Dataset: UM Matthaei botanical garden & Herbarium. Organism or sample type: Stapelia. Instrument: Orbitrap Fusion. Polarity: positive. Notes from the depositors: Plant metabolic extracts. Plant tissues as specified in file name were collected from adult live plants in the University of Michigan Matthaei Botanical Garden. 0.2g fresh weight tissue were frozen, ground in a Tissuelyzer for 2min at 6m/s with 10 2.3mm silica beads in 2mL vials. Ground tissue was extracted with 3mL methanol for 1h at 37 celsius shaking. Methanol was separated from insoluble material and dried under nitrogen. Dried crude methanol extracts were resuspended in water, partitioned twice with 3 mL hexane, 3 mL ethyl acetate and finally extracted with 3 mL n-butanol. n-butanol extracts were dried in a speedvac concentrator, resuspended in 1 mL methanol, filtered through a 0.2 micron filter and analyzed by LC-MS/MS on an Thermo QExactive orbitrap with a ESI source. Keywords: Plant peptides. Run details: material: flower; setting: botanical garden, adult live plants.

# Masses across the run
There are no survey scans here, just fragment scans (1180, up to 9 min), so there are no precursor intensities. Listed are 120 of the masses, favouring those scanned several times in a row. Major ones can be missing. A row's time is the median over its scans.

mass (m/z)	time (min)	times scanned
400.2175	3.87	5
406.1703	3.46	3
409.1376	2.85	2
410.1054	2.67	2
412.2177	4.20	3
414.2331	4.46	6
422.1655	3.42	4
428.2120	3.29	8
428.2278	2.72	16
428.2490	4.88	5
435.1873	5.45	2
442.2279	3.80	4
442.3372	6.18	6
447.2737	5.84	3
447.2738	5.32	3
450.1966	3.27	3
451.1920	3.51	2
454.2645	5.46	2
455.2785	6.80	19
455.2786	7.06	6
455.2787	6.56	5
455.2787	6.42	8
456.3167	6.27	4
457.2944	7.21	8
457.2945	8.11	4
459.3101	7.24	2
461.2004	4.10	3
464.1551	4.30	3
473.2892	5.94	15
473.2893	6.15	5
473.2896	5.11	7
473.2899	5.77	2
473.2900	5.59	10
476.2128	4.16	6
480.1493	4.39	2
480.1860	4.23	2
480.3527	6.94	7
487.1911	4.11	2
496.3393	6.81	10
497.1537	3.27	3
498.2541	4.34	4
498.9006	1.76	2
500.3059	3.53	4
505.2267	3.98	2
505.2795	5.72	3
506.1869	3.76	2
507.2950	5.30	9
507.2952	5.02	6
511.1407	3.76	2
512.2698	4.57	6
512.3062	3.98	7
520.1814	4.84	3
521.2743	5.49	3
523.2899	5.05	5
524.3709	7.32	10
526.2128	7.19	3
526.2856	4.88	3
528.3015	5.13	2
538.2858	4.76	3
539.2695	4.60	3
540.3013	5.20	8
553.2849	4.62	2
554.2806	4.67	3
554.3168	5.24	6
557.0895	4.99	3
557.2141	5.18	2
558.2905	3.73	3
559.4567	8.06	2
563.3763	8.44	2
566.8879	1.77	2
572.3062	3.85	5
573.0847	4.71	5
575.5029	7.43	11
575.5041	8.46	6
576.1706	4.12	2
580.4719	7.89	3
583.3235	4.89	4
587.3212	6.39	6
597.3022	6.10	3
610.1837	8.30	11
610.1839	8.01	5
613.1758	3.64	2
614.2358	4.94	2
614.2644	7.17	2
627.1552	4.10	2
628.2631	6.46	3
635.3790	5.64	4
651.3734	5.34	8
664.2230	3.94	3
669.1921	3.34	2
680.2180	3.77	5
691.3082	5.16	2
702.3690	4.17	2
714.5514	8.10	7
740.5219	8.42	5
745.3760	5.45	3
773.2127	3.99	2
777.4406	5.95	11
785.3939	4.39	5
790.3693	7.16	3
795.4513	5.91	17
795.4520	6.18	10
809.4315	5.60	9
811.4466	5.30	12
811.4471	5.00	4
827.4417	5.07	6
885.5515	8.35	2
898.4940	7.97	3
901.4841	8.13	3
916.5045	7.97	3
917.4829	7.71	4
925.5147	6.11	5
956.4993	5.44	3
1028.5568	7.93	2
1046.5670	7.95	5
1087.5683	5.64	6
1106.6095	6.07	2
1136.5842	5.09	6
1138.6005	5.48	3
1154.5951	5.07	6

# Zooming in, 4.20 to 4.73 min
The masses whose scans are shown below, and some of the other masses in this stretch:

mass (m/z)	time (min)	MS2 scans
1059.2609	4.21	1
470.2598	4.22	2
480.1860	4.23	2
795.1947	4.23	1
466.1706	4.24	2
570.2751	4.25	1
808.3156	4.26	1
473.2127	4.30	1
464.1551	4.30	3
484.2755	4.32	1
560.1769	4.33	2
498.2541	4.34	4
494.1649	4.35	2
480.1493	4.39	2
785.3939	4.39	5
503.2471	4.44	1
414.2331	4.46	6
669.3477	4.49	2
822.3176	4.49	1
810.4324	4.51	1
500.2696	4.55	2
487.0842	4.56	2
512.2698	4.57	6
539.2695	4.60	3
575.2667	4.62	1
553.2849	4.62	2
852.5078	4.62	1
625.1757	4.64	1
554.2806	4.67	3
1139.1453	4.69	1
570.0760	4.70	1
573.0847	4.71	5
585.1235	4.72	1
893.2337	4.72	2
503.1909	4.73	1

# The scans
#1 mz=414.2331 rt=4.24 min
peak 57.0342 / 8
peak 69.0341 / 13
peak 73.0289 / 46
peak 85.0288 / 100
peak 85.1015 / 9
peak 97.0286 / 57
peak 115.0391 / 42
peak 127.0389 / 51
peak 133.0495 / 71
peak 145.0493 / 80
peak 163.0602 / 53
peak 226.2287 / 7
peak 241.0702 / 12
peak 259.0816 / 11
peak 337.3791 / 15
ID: Tentatively hexyl 6-O-pentopyranosylhexopyranoside, CCCCCCOC1OC(COC2OCC(O)C(O)C2O)C(O)C(O)C1O or a related isomer (C17H32O10, [M+NH4]+). Likely class: Fatty Acyls.
Assigned peaks:
m/z 57.0342 C3H5O+
m/z 69.0341 C4H5O+
m/z 73.0289 C3H5O2+
m/z 85.0288 C4H5O2+
m/z 85.1015 C6H13+
m/z 97.0286 C5H5O2+
m/z 115.0391 C5H7O3+
m/z 127.0389 C6H7O3+
m/z 133.0495 C5H9O4+
m/z 145.0493 C6H9O4+
m/z 163.0602 C6H11O5+
Structure candidates for C17H32O10 [M+NH4]+, most likely first:
0.42 hexyl 6-O-pentopyranosylhexopyranoside, CCCCCCOC1OC(COC2OCC(O)C(O)C2O)C(O)C(O)C1O
0.09 1-Hexanol arabinosylglucoside, CCCCCCOC1OC(COC2OC(CO)C(O)C2O)C(O)C(O)C1O
0.49 none of these

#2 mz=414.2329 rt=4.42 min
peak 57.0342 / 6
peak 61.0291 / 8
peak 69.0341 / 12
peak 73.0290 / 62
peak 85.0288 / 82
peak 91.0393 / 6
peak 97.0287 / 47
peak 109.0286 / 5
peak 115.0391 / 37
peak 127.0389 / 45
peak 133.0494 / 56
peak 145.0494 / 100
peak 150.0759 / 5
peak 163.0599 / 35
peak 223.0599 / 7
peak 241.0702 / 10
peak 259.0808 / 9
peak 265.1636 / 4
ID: Tentatively hexyl 6-O-pentopyranosylhexopyranoside, CCCCCCOC1OC(COC2OCC(O)C(O)C2O)C(O)C(O)C1O or a related isomer (C17H32O10, [M+NH4]+).
Assigned peaks:
m/z 57.0342 C3H5O+
m/z 61.0291 C2H5O2+
m/z 69.0341 C4H5O+
m/z 73.0290 C3H5O2+
m/z 85.0288 C4H5O2+
m/z 91.0393 C3H7O3+
m/z 97.0287 C5H5O2+
m/z 109.0286 C6H5O2+
m/z 115.0391 C5H7O3+
m/z 127.0389 C6H7O3+
m/z 133.0494 C5H9O4+
m/z 145.0494 C6H9O4+
m/z 150.0759 C5H12NO4+
m/z 163.0599 C6H11O5+
m/z 223.0599 C11H11O5+
Structure candidates for C17H32O10 [M+NH4]+, most likely first:
0.42 hexyl 6-O-pentopyranosylhexopyranoside, CCCCCCOC1OC(COC2OCC(O)C(O)C2O)C(O)C(O)C1O
0.09 1-Hexanol arabinosylglucoside, CCCCCCOC1OC(COC2OC(CO)C(O)C2O)C(O)C(O)C1O
0.49 none of these

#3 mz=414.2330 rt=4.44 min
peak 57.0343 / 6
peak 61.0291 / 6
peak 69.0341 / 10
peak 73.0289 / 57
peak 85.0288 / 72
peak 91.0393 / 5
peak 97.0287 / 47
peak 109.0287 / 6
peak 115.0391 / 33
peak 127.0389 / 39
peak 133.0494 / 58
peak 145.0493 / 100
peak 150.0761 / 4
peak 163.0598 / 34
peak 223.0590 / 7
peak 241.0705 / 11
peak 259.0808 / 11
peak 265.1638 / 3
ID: Tentatively hexyl 6-O-pentopyranosylhexopyranoside, CCCCCCOC1OC(COC2OCC(O)C(O)C2O)C(O)C(O)C1O or a related isomer (C17H32O10, [M+NH4]+).
Assigned peaks:
m/z 57.0343 C3H5O+
m/z 61.0291 C2H5O2+
m/z 69.0341 C4H5O+
m/z 73.0289 C3H5O2+
m/z 85.0288 C4H5O2+
m/z 91.0393 C3H7O3+
m/z 97.0287 C5H5O2+
m/z 109.0287 C6H5O2+
m/z 115.0391 C5H7O3+
m/z 127.0389 C6H7O3+
m/z 133.0494 C5H9O4+
m/z 145.0493 C6H9O4+
m/z 150.0761 C5H12NO4+
m/z 163.0598 C6H11O5+
Structure candidates for C17H32O10 [M+NH4]+, most likely first:
0.42 hexyl 6-O-pentopyranosylhexopyranoside, CCCCCCOC1OC(COC2OCC(O)C(O)C2O)C(O)C(O)C1O
0.09 1-Hexanol arabinosylglucoside, CCCCCCOC1OC(COC2OC(CO)C(O)C2O)C(O)C(O)C1O
0.49 none of these

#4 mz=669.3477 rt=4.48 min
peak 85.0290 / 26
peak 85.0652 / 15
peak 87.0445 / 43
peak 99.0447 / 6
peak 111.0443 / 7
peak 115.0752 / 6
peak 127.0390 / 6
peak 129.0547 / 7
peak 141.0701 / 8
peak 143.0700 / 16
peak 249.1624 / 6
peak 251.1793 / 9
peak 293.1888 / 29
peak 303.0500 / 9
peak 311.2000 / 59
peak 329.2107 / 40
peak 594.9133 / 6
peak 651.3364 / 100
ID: C34H53O13+; most likely C34H52O13 as [M+H]+. No structure assigned.
Assigned peaks:
m/z 85.0290 C4H5O2+
m/z 85.0652 C5H9O+
m/z 87.0445 C4H7O2+
m/z 99.0447 C5H7O2+
m/z 111.0443 C6H7O2+
m/z 115.0752 C6H11O2+
m/z 127.0390 C6H7O3+
m/z 129.0547 C6H9O3+
m/z 141.0701 C11H9+
m/z 143.0700 C7H11O3+
m/z 251.1793 C19H23+
m/z 303.0500 C15H11O7+
m/z 311.2000 C21H27O2+
m/z 329.2107 C21H29O3+
m/z 651.3364 C34H51O12+

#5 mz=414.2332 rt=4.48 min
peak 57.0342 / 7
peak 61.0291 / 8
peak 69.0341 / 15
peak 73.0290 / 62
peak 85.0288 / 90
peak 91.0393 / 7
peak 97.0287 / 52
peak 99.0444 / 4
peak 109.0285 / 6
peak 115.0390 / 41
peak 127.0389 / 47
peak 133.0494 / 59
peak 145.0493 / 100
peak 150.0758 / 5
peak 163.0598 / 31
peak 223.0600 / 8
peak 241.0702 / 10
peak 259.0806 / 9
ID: Tentatively hexyl 6-O-pentopyranosylhexopyranoside, CCCCCCOC1OC(COC2OCC(O)C(O)C2O)C(O)C(O)C1O or a related isomer (C17H32O10, [M+NH4]+). Likely class: Fatty Acyls.
Assigned peaks:
m/z 57.0342 C3H5O+
m/z 61.0291 C2H5O2+
m/z 69.0341 C4H5O+
m/z 73.0290 C3H5O2+
m/z 85.0288 C4H5O2+
m/z 91.0393 C3H7O3+
m/z 97.0287 C5H5O2+
m/z 109.0285 C6H5O2+
m/z 115.0390 C5H7O3+
m/z 127.0389 C6H7O3+
m/z 133.0494 C5H9O4+
m/z 145.0493 C6H9O4+
m/z 150.0758 C5H12NO4+
m/z 163.0598 C6H11O5+
m/z 223.0600 C11H11O5+
Structure candidates for C17H32O10 [M+NH4]+, most likely first:
0.42 hexyl 6-O-pentopyranosylhexopyranoside, CCCCCCOC1OC(COC2OCC(O)C(O)C2O)C(O)C(O)C1O
0.09 1-Hexanol arabinosylglucoside, CCCCCCOC1OC(COC2OC(CO)C(O)C2O)C(O)C(O)C1O
0.49 none of these

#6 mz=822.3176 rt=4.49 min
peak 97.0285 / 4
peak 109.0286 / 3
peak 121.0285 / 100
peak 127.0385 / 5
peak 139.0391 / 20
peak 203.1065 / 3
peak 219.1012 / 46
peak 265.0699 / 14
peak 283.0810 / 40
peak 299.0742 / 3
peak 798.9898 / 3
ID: Tentative composition C39H52NO18+.
Assigned peaks:
m/z 97.0285 C5H5O2+
m/z 121.0285 C7H5O2+
m/z 127.0385 C6H7O3+
m/z 139.0391 C7H7O3+
m/z 219.1012 C13H15O3+
m/z 265.0699 C13H13O6+
m/z 283.0810 C13H15O7+

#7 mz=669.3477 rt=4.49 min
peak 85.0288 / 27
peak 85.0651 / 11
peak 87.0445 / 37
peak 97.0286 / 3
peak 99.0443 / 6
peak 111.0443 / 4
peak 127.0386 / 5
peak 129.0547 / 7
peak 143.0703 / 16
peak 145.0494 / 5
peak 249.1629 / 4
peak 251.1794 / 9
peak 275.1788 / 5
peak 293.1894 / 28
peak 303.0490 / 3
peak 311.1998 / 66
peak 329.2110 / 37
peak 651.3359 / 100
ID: C34H53O13+; most likely C34H52O13 as [M+H]+. No structure assigned.
Assigned peaks:
m/z 85.0288 C4H5O2+
m/z 85.0651 C5H9O+
m/z 87.0445 C4H7O2+
m/z 99.0443 C5H7O2+
m/z 111.0443 C6H7O2+
m/z 127.0386 C6H7O3+
m/z 129.0547 C6H9O3+
m/z 143.0703 C7H11O3+
m/z 145.0494 C6H9O4+
m/z 249.1629 C19H21+
m/z 251.1794 C19H23+
m/z 275.1788 C21H23+
m/z 293.1894 C21H25O+
m/z 311.1998 C21H27O2+
m/z 329.2110 C21H29O3+
m/z 651.3359 C34H51O12+

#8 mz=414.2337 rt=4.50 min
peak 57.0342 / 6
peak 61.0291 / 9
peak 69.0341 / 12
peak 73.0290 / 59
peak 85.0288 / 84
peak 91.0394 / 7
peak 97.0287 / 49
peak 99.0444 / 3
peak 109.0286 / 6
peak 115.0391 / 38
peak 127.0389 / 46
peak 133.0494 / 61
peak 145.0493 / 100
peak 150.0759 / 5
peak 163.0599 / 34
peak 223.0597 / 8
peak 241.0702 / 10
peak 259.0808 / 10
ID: Tentatively hexyl 6-O-pentopyranosylhexopyranoside, CCCCCCOC1OC(COC2OCC(O)C(O)C2O)C(O)C(O)C1O or a related isomer (C17H32O10, [M+NH4]+).
Assigned peaks:
m/z 57.0342 C3H5O+
m/z 61.0291 C2H5O2+
m/z 69.0341 C4H5O+
m/z 73.0290 C3H5O2+
m/z 85.0288 C4H5O2+
m/z 91.0394 C3H7O3+
m/z 97.0287 C5H5O2+
m/z 109.0286 C6H5O2+
m/z 115.0391 C5H7O3+
m/z 127.0389 C6H7O3+
m/z 133.0494 C5H9O4+
m/z 145.0493 C6H9O4+
m/z 150.0759 C5H12NO4+
m/z 163.0599 C6H11O5+
m/z 223.0597 C11H11O5+
Structure candidates for C17H32O10 [M+NH4]+, most likely first:
0.42 hexyl 6-O-pentopyranosylhexopyranoside, CCCCCCOC1OC(COC2OCC(O)C(O)C2O)C(O)C(O)C1O
0.09 1-Hexanol arabinosylglucoside, CCCCCCOC1OC(COC2OC(CO)C(O)C2O)C(O)C(O)C1O
0.49 none of these

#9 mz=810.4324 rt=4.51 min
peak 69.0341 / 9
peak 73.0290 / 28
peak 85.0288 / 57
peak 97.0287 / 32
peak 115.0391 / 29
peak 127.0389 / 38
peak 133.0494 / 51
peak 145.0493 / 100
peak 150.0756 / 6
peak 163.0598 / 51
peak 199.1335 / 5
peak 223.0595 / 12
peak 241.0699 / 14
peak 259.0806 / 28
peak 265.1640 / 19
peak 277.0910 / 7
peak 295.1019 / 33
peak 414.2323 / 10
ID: This mass peaks at the same time as that of scan 1, and together they fit one molecule, C17H32O10, as [M+NH4]+ there and [2M+NH4]+ here. Tentatively hexyl 6-O-pentopyranosylhexopyranoside, CCCCCCOC1OC(COC2OCC(O)C(O)C2O)C(O)C(O)C1O or a related isomer (C17H32O10, [2M+NH4]+). Likely class: Fatty Acyls. Another ion of the same compound would help confirm this.
Assigned peaks:
m/z 69.0341 C4H5O+
m/z 73.0290 C3H5O2+
m/z 85.0288 C4H5O2+
m/z 97.0287 C5H5O2+
m/z 115.0391 C5H7O3+
m/z 127.0389 C6H7O3+
m/z 133.0494 C5H9O4+
m/z 145.0493 C6H9O4+
m/z 150.0756 C5H12NO4+
m/z 163.0598 C6H11O5+
m/z 199.1335 C11H19O3+
m/z 223.0595 C11H11O5+
m/z 241.0699 C11H13O6+
m/z 259.0806 C11H15O7+
m/z 265.1640 C12H25O6+
m/z 277.0910 C11H17O8+
m/z 295.1019 C11H19O9+
m/z 414.2323 C17H36NO10+

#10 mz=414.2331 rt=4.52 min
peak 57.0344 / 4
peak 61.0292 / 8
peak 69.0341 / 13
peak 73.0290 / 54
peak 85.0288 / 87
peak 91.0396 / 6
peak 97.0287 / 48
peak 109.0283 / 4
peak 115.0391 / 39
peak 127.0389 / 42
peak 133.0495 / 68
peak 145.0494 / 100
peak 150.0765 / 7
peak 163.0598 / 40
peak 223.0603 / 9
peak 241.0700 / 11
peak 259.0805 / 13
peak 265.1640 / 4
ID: Tentatively hexyl 6-O-pentopyranosylhexopyranoside, CCCCCCOC1OC(COC2OCC(O)C(O)C2O)C(O)C(O)C1O or a related isomer (C17H32O10, [M+NH4]+). Likely class: Fatty Acyls.
Assigned peaks:
m/z 61.0292 C2H5O2+
m/z 69.0341 C4H5O+
m/z 73.0290 C3H5O2+
m/z 85.0288 C4H5O2+
m/z 91.0396 C3H7O3+
m/z 97.0287 C5H5O2+
m/z 109.0283 C6H5O2+
m/z 115.0391 C5H7O3+
m/z 127.0389 C6H7O3+
m/z 133.0495 C5H9O4+
m/z 145.0494 C6H9O4+
m/z 150.0765 C5H12NO4+
m/z 163.0598 C6H11O5+
m/z 223.0603 C11H11O5+
Structure candidates for C17H32O10 [M+NH4]+, most likely first:
0.42 hexyl 6-O-pentopyranosylhexopyranoside, CCCCCCOC1OC(COC2OCC(O)C(O)C2O)C(O)C(O)C1O
0.09 1-Hexanol arabinosylglucoside, CCCCCCOC1OC(COC2OC(CO)C(O)C2O)C(O)C(O)C1O
0.49 none of these

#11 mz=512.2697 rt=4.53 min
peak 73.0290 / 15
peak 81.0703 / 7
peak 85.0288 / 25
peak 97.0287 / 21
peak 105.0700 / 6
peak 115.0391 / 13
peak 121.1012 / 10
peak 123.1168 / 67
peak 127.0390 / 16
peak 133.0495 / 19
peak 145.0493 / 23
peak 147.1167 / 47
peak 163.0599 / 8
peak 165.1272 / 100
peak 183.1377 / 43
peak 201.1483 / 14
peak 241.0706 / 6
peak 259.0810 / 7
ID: C22H42NO12+; most likely C22H38O12 as [M+NH4]+. No structure assigned.
Assigned peaks:
m/z 73.0290 C3H5O2+
m/z 81.0703 C6H9+
m/z 85.0288 C4H5O2+
m/z 97.0287 C5H5O2+
m/z 105.0700 C8H9+
m/z 115.0391 C5H7O3+
m/z 121.1012 C9H13+
m/z 123.1168 C9H15+
m/z 127.0390 C6H7O3+
m/z 133.0495 C5H9O4+
m/z 145.0493 C6H9O4+
m/z 147.1167 C11H15+
m/z 163.0599 C6H11O5+
m/z 165.1272 C11H17O+
m/z 183.1377 C11H19O2+
m/z 201.1483 C11H21O3+
m/z 241.0706 C11H13O6+
m/z 259.0810 C11H15O7+

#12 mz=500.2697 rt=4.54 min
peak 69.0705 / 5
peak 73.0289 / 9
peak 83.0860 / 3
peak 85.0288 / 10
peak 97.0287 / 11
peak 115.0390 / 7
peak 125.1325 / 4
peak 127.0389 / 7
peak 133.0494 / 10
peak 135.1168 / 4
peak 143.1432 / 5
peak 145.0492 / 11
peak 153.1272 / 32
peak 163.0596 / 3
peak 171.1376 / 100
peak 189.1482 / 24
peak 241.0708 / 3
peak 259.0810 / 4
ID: C21H42NO12+; most likely C21H38O12 as [M+NH4]+. No structure assigned.
Assigned peaks:
m/z 69.0705 C5H9+
m/z 73.0289 C3H5O2+
m/z 85.0288 C4H5O2+
m/z 97.0287 C5H5O2+
m/z 115.0390 C5H7O3+
m/z 125.1325 C9H17+
m/z 127.0389 C6H7O3+
m/z 133.0494 C5H9O4+
m/z 143.1432 C9H19O+
m/z 145.0492 C6H9O4+
m/z 153.1272 C10H17O+
m/z 171.1376 C10H19O2+
m/z 189.1482 C10H21O3+

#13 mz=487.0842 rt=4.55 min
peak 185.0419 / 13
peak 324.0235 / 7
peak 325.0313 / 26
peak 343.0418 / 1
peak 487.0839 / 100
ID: Tentatively Hyperoside, O=c1c(OC2OC(CO)C(O)C(O)C2O)c(-c2ccc(O)c(O)c2)oc2cc(O)cc(O)c12 or a related isomer (C21H20O12, [M+Na]+).
Assigned peaks:
m/z 185.0419 C6H10NaO5+
m/z 324.0235 C15H9NaO7+•
m/z 325.0313 C15H10NaO7+
m/z 487.0839 precursor

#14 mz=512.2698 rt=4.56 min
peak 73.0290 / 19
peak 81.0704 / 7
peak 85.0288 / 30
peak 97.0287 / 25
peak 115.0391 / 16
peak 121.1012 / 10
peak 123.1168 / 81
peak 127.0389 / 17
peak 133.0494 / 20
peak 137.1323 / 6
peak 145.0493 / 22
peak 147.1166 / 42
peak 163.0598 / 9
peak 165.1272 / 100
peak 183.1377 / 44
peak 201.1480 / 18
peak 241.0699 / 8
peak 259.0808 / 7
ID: C22H42NO12+; most likely C22H38O12 as [M+NH4]+. No structure assigned. Likely class: Fatty Acyls.
Assigned peaks:
m/z 73.0290 C3H5O2+
m/z 81.0704 C6H9+
m/z 85.0288 C4H5O2+
m/z 97.0287 C5H5O2+
m/z 115.0391 C5H7O3+
m/z 121.1012 C9H13+
m/z 123.1168 C9H15+
m/z 127.0389 C6H7O3+
m/z 133.0494 C5H9O4+
m/z 137.1323 C10H17+
m/z 145.0493 C6H9O4+
m/z 147.1166 C11H15+
m/z 163.0598 C6H11O5+
m/z 165.1272 C11H17O+
m/z 183.1377 C11H19O2+
m/z 201.1480 C11H21O3+
m/z 241.0699 C11H13O6+
m/z 259.0808 C11H15O7+

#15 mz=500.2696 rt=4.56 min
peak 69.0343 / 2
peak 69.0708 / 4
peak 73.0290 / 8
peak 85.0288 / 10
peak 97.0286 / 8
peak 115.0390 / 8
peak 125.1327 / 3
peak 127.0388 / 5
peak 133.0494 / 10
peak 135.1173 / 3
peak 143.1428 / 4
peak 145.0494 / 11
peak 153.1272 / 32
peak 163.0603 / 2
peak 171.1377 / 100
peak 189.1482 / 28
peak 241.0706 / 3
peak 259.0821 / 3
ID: C21H42NO12+; most likely C21H38O12 as [M+NH4]+. No structure assigned.
Assigned peaks:
m/z 73.0290 C3H5O2+
m/z 85.0288 C4H5O2+
m/z 97.0286 C5H5O2+
m/z 115.0390 C5H7O3+
m/z 127.0388 C6H7O3+
m/z 133.0494 C5H9O4+
m/z 143.1428 C9H19O+
m/z 145.0494 C6H9O4+
m/z 153.1272 C10H17O+
m/z 171.1377 C10H19O2+
m/z 189.1482 C10H21O3+

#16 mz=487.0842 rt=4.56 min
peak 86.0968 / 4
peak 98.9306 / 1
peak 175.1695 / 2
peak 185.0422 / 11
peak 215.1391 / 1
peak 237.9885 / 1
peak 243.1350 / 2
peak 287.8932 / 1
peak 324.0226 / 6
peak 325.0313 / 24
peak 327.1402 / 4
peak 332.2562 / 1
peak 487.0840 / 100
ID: Mass differences fit C6H10O5 to 325.0313. Small ions: 86.0968 C5H12N+.

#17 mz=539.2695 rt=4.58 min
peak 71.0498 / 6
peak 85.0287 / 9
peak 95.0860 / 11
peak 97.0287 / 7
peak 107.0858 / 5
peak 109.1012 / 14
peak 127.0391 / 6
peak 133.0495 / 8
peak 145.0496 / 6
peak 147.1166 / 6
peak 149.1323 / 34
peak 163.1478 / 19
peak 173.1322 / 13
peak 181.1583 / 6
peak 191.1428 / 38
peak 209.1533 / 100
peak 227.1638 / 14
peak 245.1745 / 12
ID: Ion formula C24H43O13+; adduct and structure open.
Assigned peaks:
m/z 71.0498 C4H7O+
m/z 85.0287 C4H5O2+
m/z 95.0860 C7H11+
m/z 97.0287 C5H5O2+
m/z 107.0858 C8H11+
m/z 109.1012 C8H13+
m/z 127.0391 C6H7O3+
m/z 133.0495 C5H9O4+
m/z 145.0496 C6H9O4+
m/z 147.1166 C11H15+
m/z 149.1323 C11H17+
m/z 163.1478 C12H19+
m/z 173.1322 C13H17+
m/z 181.1583 C12H21O+
m/z 191.1428 C13H19O+
m/z 209.1533 C13H21O2+
m/z 227.1638 C13H23O3+
m/z 245.1745 C13H25O4+

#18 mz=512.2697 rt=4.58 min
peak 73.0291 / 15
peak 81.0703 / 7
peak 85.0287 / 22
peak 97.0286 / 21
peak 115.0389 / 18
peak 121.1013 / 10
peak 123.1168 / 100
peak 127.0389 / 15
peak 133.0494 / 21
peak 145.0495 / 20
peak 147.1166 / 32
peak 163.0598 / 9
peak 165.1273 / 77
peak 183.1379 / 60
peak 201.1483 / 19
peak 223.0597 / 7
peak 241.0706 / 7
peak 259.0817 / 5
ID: C22H42NO12+; most likely C22H38O12 as [M+NH4]+. No structure assigned.
Assigned peaks:
m/z 73.0291 C3H5O2+
m/z 81.0703 C6H9+
m/z 85.0287 C4H5O2+
m/z 97.0286 C5H5O2+
m/z 115.0389 C5H7O3+
m/z 121.1013 C9H13+
m/z 123.1168 C9H15+
m/z 127.0389 C6H7O3+
m/z 133.0494 C5H9O4+
m/z 145.0495 C6H9O4+
m/z 147.1166 C11H15+
m/z 163.0598 C6H11O5+
m/z 165.1273 C11H17O+
m/z 183.1379 C11H19O2+
m/z 201.1483 C11H21O3+
m/z 223.0597 C11H11O5+
m/z 241.0706 C11H13O6+
m/z 259.0817 C11H15O7+

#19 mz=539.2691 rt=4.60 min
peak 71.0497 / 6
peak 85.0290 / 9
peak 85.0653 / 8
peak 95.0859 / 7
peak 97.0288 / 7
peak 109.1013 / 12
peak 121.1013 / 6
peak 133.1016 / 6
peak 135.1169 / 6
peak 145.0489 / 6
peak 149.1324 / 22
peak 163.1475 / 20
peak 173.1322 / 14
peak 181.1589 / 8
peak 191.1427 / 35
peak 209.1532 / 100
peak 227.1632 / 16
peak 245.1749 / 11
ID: Ion formula C24H43O13+; adduct and structure open.
Assigned peaks:
m/z 71.0497 C4H7O+
m/z 85.0290 C4H5O2+
m/z 85.0653 C5H9O+
m/z 95.0859 C7H11+
m/z 97.0288 C5H5O2+
m/z 109.1013 C8H13+
m/z 121.1013 C9H13+
m/z 133.1016 C10H13+
m/z 135.1169 C10H15+
m/z 145.0489 C6H9O4+
m/z 149.1324 C11H17+
m/z 163.1475 C12H19+
m/z 173.1322 C13H17+
m/z 181.1589 C12H21O+
m/z 191.1427 C13H19O+
m/z 209.1532 C13H21O2+
m/z 245.1749 C13H25O4+

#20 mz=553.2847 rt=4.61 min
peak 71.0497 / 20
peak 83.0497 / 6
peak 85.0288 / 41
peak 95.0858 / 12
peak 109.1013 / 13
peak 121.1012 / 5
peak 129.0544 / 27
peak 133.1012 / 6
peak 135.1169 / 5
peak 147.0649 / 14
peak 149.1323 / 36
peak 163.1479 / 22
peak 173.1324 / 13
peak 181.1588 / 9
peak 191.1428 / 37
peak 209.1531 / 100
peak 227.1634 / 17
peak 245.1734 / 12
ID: C25H45O13+; most likely C25H44O13 as [M+H]+. No structure assigned.
Assigned peaks:
m/z 71.0497 C4H7O+
m/z 83.0497 C5H7O+
m/z 85.0288 C4H5O2+
m/z 95.0858 C7H11+
m/z 109.1013 C8H13+
m/z 121.1012 C9H13+
m/z 129.0544 C6H9O3+
m/z 133.1012 C10H13+
m/z 135.1169 C10H15+
m/z 147.0649 C6H11O4+
m/z 149.1323 C11H17+
m/z 163.1479 C12H19+
m/z 173.1324 C13H17+
m/z 181.1588 C12H21O+
m/z 191.1428 C13H19O+
m/z 209.1531 C13H21O2+
m/z 227.1634 C13H23O3+

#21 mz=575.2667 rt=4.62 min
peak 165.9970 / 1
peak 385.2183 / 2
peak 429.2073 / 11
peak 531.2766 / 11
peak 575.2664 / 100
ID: Appears at about the same time as scan 20, and the two masses fit one molecule, C25H44O13, as [M+H]+ there and [M+Na]+ here. So this ion is probably C25H44NaO13+.
Assigned peaks:
m/z 385.2183 C18H34NaO7+
m/z 531.2766 C24H44NaO11+
m/z 575.2664 precursor

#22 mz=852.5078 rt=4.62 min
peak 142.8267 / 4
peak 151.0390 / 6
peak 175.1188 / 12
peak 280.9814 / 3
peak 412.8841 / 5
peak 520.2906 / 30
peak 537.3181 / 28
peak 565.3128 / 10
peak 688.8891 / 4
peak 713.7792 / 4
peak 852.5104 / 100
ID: Tentative composition C38H76NO19+. The selected precursor is its M+2 isotope peak.

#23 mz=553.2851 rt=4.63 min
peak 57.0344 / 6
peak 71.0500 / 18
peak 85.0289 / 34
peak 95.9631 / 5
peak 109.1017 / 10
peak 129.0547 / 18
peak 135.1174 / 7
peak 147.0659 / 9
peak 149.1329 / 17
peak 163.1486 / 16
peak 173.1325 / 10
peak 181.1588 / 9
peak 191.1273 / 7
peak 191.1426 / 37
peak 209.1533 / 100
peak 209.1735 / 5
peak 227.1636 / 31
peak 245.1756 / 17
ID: C25H45O13+; most likely C25H44O13 as [M+H]+. No structure assigned.
Assigned peaks:
m/z 57.0344 C3H5O+
m/z 71.0500 C4H7O+
m/z 85.0289 C4H5O2+
m/z 109.1017 C8H13+
m/z 129.0547 C6H9O3+
m/z 135.1174 C10H15+
m/z 147.0659 C6H11O4+
m/z 149.1329 C11H17+
m/z 163.1486 C12H19+
m/z 173.1325 C13H17+
m/z 181.1588 C12H21O+
m/z 191.1273 C9H19O4+
m/z 191.1426 C13H19O+
m/z 209.1533 C13H21O2+
m/z 227.1636 C13H23O3+
m/z 245.1756 C13H25O4+

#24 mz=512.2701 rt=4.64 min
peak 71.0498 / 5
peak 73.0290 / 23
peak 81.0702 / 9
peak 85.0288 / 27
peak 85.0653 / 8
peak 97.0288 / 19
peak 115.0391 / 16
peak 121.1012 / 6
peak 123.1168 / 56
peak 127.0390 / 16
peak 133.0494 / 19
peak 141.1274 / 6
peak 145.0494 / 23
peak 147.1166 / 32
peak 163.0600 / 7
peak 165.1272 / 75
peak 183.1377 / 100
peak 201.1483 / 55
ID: C22H42NO12+; most likely C22H38O12 as [M+NH4]+. No structure assigned.
Assigned peaks:
m/z 71.0498 C4H7O+
m/z 73.0290 C3H5O2+
m/z 81.0702 C6H9+
m/z 85.0288 C4H5O2+
m/z 85.0653 C5H9O+
m/z 97.0288 C5H5O2+
m/z 115.0391 C5H7O3+
m/z 121.1012 C9H13+
m/z 123.1168 C9H15+
m/z 127.0390 C6H7O3+
m/z 133.0494 C5H9O4+
m/z 141.1274 C9H17O+
m/z 145.0494 C6H9O4+
m/z 147.1166 C11H15+
m/z 163.0600 C6H11O5+
m/z 165.1272 C11H17O+
m/z 183.1377 C11H19O2+
m/z 201.1483 C11H21O3+

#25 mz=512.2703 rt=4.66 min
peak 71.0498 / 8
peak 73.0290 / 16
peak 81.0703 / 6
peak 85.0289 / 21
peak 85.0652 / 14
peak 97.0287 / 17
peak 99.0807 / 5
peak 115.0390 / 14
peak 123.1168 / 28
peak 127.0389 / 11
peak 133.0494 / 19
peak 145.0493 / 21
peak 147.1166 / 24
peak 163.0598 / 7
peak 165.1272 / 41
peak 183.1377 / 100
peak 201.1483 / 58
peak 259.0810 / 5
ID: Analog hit: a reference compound | CC1CCC2(O1)C(C)(C)CC(OC1OC(COC3OCC(O)(CO)C3O)C(O)C(O)C1O)CC2(C)O | [M+NH4]+ | delta -28.0313 | -C2H4. So [M+NH4]+ of C22H38O12. The formula is firmer than the structure.
Assigned peaks:
m/z 71.0498 C4H7O+
m/z 73.0290 C3H5O2+
m/z 81.0703 C6H9+
m/z 85.0289 C4H5O2+
m/z 85.0652 C5H9O+
m/z 97.0287 C5H5O2+
m/z 99.0807 C6H11O+
m/z 115.0390 C5H7O3+
m/z 123.1168 C9H15+
m/z 133.0494 C5H9O4+
m/z 145.0493 C6H9O4+
m/z 147.1166 C11H15+
m/z 165.1272 C11H17O+
m/z 183.1377 C11H19O2+
m/z 201.1483 C11H21O3+
m/z 259.0810 C11H15O7+

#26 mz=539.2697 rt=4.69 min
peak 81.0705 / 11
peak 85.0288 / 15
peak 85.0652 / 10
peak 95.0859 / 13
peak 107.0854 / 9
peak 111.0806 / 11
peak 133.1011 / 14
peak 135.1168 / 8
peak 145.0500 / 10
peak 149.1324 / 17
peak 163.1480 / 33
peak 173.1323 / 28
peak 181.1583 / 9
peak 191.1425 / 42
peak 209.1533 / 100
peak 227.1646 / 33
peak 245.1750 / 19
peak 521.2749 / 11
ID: C24H43O13+; most likely C24H42O13 as [M+H]+. No structure assigned.
Assigned peaks:
m/z 81.0705 C6H9+
m/z 85.0288 C4H5O2+
m/z 85.0652 C5H9O+
m/z 95.0859 C7H11+
m/z 107.0854 C8H11+
m/z 111.0806 C7H11O+
m/z 133.1011 C10H13+
m/z 135.1168 C10H15+
m/z 145.0500 C6H9O4+
m/z 149.1324 C11H17+
m/z 163.1480 C12H19+
m/z 173.1323 C13H17+
m/z 181.1583 C12H21O+
m/z 191.1425 C13H19O+
m/z 209.1533 C13H21O2+
m/z 227.1646 C13H23O3+
m/z 245.1750 C13H25O4+

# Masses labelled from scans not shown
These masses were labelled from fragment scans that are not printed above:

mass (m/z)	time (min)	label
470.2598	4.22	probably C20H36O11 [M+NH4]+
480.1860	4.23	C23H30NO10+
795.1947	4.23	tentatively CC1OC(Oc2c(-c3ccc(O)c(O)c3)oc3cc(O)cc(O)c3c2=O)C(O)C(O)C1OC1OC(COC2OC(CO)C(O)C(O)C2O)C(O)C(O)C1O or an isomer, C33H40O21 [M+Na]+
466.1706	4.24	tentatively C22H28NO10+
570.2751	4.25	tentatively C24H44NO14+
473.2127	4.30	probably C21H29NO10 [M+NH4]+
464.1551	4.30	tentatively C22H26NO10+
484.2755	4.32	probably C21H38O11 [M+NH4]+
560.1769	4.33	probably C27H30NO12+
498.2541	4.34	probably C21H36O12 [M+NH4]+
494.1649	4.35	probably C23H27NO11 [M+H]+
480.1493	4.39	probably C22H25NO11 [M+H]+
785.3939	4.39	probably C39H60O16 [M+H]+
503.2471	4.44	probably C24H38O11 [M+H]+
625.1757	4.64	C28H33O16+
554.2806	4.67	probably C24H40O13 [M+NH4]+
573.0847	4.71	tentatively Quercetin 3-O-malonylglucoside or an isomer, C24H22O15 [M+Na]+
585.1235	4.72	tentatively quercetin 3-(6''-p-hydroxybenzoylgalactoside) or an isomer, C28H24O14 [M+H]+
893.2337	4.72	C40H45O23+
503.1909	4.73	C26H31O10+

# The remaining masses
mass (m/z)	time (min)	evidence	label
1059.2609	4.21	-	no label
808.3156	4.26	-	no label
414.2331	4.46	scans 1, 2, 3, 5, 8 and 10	tentatively hexyl 6-O-pentopyranosylhexopyranoside or an isomer, C17H32O10 [M+NH4]+
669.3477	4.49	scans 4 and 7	probably C34H52O13 [M+H]+
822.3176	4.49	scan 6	tentatively C39H52NO18+
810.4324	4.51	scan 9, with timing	probably [2M+NH4]+ of the molecule that gives 414.2331 (tentatively hexyl 6-O-pentopyranosylhexopyranoside or an isomer)
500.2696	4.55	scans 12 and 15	probably C21H38O12 [M+NH4]+
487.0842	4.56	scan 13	tentatively Hyperoside or an isomer, C21H20O12 [M+Na]+
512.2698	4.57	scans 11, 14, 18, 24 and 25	probably C22H38O12 [M+NH4]+
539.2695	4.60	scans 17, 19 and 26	probably C24H42O13 [M+H]+
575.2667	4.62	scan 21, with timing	probably [M+Na]+ of the molecule that gives 553.2849 (C25H44O13)
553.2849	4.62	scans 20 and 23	probably C25H44O13 [M+H]+
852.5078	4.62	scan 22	perhaps an isotope peak of C38H76NO19+
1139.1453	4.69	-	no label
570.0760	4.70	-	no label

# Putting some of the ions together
- At 4.46 min, 2 masses probably come from one molecule, tentatively hexyl 6-O-pentopyranosylhexopyranoside or an isomer (C17H32O10): 414.2331 [M+NH4]+ and 810.4324 [2M+NH4]+.
- At 4.62 min, 2 masses probably come from one molecule, C25H44O13: 553.2849 [M+H]+ and 575.2667 [M+Na]+.